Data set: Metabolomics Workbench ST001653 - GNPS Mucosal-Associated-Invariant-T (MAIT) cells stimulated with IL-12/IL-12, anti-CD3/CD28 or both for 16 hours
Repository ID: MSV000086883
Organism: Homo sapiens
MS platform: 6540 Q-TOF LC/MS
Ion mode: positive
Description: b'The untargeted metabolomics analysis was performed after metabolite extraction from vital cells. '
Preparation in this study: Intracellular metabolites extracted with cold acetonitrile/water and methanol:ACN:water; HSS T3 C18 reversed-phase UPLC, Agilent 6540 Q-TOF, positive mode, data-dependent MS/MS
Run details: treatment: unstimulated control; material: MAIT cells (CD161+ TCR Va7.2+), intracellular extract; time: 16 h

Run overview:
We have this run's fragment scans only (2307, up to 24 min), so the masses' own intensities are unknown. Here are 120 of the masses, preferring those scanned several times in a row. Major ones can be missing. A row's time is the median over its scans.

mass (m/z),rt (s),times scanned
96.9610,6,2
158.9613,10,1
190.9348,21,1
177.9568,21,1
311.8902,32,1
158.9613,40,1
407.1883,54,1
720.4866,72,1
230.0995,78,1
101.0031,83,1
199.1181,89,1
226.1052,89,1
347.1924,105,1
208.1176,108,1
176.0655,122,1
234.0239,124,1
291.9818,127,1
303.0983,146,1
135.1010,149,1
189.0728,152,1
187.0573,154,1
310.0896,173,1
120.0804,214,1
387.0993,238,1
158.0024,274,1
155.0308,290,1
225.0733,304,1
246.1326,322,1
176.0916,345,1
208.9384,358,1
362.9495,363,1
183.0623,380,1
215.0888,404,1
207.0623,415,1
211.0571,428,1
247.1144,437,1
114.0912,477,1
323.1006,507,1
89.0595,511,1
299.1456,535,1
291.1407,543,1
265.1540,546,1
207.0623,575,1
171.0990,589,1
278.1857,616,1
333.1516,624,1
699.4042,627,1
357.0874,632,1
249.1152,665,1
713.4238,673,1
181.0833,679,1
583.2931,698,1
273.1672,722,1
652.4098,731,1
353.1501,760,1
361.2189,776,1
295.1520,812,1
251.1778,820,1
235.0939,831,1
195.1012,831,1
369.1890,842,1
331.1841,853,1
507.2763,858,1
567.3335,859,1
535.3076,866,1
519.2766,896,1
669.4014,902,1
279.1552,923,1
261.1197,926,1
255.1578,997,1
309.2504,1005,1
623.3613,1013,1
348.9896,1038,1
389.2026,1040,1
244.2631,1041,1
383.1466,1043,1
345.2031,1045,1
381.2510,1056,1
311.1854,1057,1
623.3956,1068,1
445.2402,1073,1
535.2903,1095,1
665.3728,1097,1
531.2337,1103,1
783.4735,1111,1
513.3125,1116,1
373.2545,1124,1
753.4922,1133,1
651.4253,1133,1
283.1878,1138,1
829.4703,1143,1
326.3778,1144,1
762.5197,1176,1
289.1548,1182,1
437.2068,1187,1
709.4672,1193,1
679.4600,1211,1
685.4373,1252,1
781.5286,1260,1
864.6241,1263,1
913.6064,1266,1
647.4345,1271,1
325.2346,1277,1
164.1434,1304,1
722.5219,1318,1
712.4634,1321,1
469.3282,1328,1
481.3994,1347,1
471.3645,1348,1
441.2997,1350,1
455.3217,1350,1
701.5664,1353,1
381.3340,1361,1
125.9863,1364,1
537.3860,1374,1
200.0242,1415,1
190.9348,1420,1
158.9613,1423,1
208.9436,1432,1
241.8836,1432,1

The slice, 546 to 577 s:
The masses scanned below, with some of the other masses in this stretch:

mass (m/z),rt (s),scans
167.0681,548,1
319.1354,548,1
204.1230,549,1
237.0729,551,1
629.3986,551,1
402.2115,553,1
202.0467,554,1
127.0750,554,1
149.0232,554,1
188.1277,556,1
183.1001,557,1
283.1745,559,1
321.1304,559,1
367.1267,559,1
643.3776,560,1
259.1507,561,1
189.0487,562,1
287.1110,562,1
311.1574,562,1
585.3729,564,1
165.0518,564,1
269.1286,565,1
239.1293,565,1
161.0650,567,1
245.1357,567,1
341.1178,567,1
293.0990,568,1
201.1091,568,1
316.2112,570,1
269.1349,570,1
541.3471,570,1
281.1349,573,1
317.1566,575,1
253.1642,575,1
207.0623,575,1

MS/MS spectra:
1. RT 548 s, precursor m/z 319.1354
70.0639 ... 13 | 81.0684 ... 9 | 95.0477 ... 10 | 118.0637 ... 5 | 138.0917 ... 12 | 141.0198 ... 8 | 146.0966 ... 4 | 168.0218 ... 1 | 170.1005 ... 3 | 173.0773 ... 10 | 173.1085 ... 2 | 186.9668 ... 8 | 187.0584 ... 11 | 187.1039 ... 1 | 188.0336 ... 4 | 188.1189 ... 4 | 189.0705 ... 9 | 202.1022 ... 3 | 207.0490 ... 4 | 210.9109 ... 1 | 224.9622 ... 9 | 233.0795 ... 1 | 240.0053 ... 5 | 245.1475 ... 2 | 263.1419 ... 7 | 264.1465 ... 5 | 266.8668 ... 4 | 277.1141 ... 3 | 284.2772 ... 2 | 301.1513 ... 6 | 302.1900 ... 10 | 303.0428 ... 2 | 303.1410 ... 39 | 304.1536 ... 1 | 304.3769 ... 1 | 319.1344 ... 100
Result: Losses from the precursor: C6H10O4 to 173.0773. No formula scored well. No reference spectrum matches.

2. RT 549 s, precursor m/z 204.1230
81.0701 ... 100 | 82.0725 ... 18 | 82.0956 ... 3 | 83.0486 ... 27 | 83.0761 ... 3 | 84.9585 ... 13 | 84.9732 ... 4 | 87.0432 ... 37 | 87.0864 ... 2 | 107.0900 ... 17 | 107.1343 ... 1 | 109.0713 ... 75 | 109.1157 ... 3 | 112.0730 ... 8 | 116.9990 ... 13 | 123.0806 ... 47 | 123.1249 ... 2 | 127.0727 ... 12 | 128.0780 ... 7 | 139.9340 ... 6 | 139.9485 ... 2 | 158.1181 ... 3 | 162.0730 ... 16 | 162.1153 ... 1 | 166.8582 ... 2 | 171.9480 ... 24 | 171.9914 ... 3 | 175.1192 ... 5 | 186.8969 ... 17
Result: Composition C9H18NO4+; not identified further. Confidence 0.98.
Annotated peaks: m/z 81.0701 C6H9+; m/z 83.0486 C5H7O+; m/z 87.0432 C4H7O2+; m/z 123.0806 C8H11O+

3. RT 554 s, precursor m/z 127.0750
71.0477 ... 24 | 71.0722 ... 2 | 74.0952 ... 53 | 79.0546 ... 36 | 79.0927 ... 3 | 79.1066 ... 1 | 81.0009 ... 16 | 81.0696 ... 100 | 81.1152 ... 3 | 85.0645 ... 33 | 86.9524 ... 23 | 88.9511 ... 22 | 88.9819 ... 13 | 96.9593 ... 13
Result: Ion C7H11O2+, likely [M+H]+ of C7H10O2; structure open. Confidence 0.89.
Annotated peaks: m/z 79.0546 C6H7+; m/z 81.0696 C6H9+; m/z 85.0645 C5H9O+

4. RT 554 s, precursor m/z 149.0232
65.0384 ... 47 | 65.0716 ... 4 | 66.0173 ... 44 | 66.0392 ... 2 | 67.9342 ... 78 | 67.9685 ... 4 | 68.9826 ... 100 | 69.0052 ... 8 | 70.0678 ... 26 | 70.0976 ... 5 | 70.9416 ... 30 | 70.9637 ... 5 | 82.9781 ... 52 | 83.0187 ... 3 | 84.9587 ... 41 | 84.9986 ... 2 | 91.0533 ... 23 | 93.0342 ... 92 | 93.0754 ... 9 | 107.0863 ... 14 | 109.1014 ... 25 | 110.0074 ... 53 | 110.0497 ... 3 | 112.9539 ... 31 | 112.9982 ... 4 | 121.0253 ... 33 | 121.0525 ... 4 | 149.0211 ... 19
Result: Ion formula probably C8H5O3+. Some main peaks are unassigned, so the spectrum may be mixed.

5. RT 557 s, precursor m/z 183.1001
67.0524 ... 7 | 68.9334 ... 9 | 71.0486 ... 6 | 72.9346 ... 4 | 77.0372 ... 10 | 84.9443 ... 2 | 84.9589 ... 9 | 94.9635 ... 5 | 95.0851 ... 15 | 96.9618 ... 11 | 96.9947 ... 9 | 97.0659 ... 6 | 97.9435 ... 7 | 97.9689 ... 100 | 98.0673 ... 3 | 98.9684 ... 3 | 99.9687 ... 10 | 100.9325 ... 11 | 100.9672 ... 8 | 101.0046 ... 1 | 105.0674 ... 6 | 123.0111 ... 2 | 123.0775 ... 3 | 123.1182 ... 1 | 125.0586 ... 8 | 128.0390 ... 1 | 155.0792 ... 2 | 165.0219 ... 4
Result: Reads as inorganic or metal-containing ion. A better scan would help confirm this. Confidence 0.73.

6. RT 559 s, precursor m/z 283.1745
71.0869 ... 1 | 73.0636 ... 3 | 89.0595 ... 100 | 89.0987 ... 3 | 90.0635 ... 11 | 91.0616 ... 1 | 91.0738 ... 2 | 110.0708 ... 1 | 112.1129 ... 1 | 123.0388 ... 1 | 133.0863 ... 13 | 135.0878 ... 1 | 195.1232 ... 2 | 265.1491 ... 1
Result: Composition C12H27O7+; not identified further. This ion alone may not settle the call. Confidence 0.91.
Annotated peaks: m/z 89.0595 C4H9O2+; m/z 133.0863 C6H13O3+

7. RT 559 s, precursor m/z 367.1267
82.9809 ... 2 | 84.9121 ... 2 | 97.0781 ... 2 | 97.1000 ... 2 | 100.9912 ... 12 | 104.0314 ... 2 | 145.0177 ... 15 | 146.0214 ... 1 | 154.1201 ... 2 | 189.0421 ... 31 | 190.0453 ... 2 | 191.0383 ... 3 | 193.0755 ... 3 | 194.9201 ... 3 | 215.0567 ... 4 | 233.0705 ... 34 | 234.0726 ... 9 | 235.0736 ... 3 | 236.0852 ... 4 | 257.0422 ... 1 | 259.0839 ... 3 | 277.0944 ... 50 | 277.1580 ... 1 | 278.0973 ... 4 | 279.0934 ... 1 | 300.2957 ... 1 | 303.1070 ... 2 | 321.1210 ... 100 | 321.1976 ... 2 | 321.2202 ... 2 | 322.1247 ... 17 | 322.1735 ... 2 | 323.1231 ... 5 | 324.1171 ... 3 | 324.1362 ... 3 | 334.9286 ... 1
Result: Losses from the precursor: CH2O2 to 321.1210. Ranked ion formulas (unconfirmed): C18H18F3N2O3+, score 0.50. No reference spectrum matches.

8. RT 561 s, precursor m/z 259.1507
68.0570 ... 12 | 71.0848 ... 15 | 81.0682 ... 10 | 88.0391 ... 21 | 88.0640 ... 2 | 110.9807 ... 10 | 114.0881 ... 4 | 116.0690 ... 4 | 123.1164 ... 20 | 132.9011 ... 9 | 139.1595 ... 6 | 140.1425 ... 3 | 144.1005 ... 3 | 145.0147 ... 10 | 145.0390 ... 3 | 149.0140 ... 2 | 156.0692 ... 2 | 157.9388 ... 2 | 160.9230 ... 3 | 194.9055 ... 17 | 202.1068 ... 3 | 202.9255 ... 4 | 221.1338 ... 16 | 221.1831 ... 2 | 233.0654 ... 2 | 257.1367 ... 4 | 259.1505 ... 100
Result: Small ions: 140.1425 C9H18N+, 123.1164 C9H15+, 71.0848 C5H11+. No formula scored well. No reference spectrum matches.

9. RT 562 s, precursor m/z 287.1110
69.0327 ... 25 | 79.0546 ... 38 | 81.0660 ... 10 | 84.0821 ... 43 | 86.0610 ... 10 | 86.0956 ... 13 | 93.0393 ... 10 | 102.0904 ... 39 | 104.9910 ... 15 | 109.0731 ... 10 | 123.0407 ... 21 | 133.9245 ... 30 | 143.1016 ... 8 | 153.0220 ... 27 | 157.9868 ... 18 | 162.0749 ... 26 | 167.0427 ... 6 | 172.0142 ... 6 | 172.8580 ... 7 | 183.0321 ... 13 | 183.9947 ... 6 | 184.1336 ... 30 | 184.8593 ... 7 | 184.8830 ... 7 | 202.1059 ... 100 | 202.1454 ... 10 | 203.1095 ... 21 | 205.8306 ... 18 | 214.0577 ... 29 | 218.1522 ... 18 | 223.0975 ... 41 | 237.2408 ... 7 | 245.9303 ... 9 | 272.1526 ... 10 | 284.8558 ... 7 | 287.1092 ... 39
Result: Small ions: 86.0956 C5H12N+, 79.0546 C6H7+. No formula scored well. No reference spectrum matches.

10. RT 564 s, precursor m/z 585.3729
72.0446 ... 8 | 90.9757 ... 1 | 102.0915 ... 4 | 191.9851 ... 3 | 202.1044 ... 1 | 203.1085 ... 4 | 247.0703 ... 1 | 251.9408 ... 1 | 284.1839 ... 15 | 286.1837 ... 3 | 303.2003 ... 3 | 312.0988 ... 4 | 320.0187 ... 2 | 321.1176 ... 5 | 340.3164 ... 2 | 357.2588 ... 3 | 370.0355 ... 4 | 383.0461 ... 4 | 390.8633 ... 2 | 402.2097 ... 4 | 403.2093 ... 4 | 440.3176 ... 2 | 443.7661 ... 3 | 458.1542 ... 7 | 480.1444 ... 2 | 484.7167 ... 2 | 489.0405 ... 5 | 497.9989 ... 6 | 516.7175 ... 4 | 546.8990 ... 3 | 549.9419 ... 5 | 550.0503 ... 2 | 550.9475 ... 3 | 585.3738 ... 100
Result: Small ions: 102.0915 C5H12NO+, 72.0446 C3H6NO+. No formula scored well. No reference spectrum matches.

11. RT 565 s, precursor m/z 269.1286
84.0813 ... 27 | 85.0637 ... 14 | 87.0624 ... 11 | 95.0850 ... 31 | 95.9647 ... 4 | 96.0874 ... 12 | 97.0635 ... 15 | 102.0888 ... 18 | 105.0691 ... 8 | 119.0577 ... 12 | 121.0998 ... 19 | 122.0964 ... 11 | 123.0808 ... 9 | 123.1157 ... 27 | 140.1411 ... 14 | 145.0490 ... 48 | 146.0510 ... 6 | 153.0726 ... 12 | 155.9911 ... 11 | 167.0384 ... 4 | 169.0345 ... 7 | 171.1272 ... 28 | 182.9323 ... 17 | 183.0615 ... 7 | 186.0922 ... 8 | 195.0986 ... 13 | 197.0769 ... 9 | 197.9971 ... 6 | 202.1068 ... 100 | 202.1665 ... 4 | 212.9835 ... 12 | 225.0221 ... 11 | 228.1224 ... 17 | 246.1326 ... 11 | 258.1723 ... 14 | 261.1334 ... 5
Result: Small ions: 123.1157 C9H15+, 123.0808 C8H11O+, 122.0964 C8H12N+, 105.0691 C8H9+, 95.0850 C7H11+, 84.0813 C5H10N+. Often a marker: 84.0813 (lysine or pipecolate immonium); isomers are possible. No formula scored well. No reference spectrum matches.

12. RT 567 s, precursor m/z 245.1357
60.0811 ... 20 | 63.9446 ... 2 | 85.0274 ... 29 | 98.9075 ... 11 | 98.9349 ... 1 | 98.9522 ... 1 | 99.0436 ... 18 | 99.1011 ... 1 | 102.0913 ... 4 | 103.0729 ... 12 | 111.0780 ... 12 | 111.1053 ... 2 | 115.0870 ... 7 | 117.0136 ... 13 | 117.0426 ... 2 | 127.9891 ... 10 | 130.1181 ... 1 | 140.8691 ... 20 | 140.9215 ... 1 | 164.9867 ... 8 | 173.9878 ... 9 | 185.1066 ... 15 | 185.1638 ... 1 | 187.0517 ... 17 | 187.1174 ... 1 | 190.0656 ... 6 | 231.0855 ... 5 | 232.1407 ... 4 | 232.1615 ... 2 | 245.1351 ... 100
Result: Small ions: 115.0870 C5H11N2O+, 102.0913 C5H12NO+, 85.0274 C4H5O2+, 60.0811 C3H10N+. Often a marker: 85.0274 (the acylcarnitine marker); isomers are possible. No formula scored well. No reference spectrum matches.

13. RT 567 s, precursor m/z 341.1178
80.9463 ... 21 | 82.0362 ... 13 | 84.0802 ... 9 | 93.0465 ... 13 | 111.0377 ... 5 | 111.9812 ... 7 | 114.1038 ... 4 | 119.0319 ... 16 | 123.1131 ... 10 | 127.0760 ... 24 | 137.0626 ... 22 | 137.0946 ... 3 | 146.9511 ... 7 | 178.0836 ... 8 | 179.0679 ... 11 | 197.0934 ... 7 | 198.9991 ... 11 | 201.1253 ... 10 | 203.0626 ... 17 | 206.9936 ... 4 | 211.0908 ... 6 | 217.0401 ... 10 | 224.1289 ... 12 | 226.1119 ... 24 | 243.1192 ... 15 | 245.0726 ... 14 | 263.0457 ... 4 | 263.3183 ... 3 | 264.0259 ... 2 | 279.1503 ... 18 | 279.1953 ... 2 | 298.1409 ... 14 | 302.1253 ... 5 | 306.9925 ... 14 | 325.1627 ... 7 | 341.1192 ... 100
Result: Small ions: 127.0760 C7H11O2+, 84.0802 C5H10N+. Often a marker: 84.0802 (lysine or pipecolate immonium); isomers are possible. No formula scored well. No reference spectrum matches.

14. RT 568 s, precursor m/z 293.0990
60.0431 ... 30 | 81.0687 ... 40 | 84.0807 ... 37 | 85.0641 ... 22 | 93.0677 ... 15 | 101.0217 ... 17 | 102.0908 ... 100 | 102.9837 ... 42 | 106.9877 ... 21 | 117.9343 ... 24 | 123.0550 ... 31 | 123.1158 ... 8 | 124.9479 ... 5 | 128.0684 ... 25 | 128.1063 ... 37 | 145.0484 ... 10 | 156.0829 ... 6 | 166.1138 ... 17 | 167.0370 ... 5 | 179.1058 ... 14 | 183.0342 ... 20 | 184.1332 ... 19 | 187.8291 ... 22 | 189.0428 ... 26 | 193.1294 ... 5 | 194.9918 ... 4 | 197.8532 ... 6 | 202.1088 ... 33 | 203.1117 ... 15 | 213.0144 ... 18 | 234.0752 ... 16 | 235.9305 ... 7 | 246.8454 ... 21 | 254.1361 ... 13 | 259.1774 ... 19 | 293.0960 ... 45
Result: Small ions: 123.1158 C9H15+, 84.0807 C5H10N+. Often a marker: 84.0807 (lysine or pipecolate immonium); isomers are possible. No formula scored well. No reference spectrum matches.

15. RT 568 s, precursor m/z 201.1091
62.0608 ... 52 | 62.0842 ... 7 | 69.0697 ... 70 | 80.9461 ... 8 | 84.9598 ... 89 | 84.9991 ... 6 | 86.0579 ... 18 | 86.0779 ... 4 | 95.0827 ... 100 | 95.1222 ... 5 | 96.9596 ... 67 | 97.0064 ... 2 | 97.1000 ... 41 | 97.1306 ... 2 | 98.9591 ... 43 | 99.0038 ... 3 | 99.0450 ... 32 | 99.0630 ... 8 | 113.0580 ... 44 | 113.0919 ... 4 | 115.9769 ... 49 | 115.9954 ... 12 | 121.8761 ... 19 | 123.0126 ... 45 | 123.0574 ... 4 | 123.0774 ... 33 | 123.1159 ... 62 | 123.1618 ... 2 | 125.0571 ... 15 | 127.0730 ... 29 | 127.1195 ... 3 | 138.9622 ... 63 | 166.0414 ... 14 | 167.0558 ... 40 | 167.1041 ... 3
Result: Small ions: 62.0608 C2H8NO+. No formula scored well. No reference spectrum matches.

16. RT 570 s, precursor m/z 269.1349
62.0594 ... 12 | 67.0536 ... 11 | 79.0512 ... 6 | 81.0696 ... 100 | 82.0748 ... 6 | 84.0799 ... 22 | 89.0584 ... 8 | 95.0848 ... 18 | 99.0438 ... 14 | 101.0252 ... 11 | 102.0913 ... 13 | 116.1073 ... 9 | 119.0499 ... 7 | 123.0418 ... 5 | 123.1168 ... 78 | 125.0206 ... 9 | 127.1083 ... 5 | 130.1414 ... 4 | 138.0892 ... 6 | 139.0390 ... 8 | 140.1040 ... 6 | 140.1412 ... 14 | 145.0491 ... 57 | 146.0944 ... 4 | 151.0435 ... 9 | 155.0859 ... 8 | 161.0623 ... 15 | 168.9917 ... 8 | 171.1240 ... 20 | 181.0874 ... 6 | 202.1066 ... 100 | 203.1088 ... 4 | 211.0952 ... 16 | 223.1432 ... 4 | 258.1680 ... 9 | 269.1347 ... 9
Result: Small ions: 155.0859 C12H11+, 123.1168 C9H15+, 102.0913 C5H12NO+, 95.0848 C7H11+, 84.0799 C5H10N+, 81.0696 C6H9+, 67.0536 C5H7+, 62.0594 C2H8NO+. Often a marker: 84.0799 (lysine or pipecolate immonium); isomers are possible. No formula scored well. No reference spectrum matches.

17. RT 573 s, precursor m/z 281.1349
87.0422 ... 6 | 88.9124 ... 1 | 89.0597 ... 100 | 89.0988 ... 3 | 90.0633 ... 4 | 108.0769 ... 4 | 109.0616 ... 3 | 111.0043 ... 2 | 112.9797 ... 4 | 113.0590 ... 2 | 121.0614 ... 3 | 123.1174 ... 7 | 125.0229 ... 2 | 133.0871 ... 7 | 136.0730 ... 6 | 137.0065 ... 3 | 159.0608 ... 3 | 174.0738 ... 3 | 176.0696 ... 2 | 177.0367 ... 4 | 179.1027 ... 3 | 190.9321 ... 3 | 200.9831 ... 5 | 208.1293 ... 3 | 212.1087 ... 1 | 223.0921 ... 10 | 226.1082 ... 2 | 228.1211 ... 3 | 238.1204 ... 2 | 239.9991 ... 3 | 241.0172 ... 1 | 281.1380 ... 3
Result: Small ions: 123.1174 C9H15+, 89.0597 C4H9O2+. Often a marker: 89.0597 (polyethylene glycol unit); isomers are possible. No formula scored well. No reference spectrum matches.

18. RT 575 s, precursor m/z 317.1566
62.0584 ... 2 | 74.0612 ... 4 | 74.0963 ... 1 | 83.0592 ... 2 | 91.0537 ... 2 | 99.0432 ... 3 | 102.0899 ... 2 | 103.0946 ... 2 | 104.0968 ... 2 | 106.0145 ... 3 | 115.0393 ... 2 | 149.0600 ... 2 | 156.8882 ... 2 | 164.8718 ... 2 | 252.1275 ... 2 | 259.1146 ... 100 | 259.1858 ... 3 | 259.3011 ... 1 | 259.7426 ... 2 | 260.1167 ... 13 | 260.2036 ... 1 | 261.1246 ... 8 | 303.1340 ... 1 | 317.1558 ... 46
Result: No formula scored well. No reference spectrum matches.

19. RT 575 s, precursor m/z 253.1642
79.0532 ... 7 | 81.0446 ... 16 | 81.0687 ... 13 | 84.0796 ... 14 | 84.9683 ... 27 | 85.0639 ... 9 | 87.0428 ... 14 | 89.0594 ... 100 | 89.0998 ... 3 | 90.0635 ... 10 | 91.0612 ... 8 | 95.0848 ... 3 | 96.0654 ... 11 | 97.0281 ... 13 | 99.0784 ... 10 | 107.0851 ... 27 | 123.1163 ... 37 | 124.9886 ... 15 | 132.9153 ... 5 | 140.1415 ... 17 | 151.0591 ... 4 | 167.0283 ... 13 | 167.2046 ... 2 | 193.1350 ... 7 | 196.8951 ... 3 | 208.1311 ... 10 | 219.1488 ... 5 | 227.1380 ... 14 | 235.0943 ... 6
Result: Small ions: 89.0594 C4H9O2+, 81.0446 C4H5N2+. Often a marker: 89.0594 (polyethylene glycol unit); isomers are possible. No formula scored well. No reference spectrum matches.

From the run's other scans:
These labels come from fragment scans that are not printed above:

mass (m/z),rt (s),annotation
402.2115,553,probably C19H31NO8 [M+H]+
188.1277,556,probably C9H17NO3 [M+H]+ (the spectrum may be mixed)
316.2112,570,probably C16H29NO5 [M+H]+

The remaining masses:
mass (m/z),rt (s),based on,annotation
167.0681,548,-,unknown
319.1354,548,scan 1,unknown
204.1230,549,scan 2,C9H18NO4+
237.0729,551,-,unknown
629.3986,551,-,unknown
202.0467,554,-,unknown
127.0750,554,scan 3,probably C7H10O2 [M+H]+
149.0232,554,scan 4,tentatively C8H5O3+ (the spectrum may be mixed)
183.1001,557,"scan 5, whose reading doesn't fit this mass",unknown
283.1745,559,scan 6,probably C12H27O7+
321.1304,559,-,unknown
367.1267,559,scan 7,unknown
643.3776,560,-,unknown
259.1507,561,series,"probably an ethoxylated polymer, one of a series with steps of C2H4O"
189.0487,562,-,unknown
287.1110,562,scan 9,unknown
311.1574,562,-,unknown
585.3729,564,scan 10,unknown
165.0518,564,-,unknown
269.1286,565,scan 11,unknown
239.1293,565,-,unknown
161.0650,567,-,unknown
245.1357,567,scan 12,unknown
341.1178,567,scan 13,unknown
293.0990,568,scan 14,unknown
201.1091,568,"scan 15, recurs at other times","unknown (perhaps background, or a peak's tail)"
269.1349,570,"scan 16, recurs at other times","unknown (perhaps background, or a peak's tail)"
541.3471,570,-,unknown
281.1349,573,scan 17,unknown
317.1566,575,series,"probably an ethoxylated polymer, one of a series with steps of C2H4O"
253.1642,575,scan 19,unknown
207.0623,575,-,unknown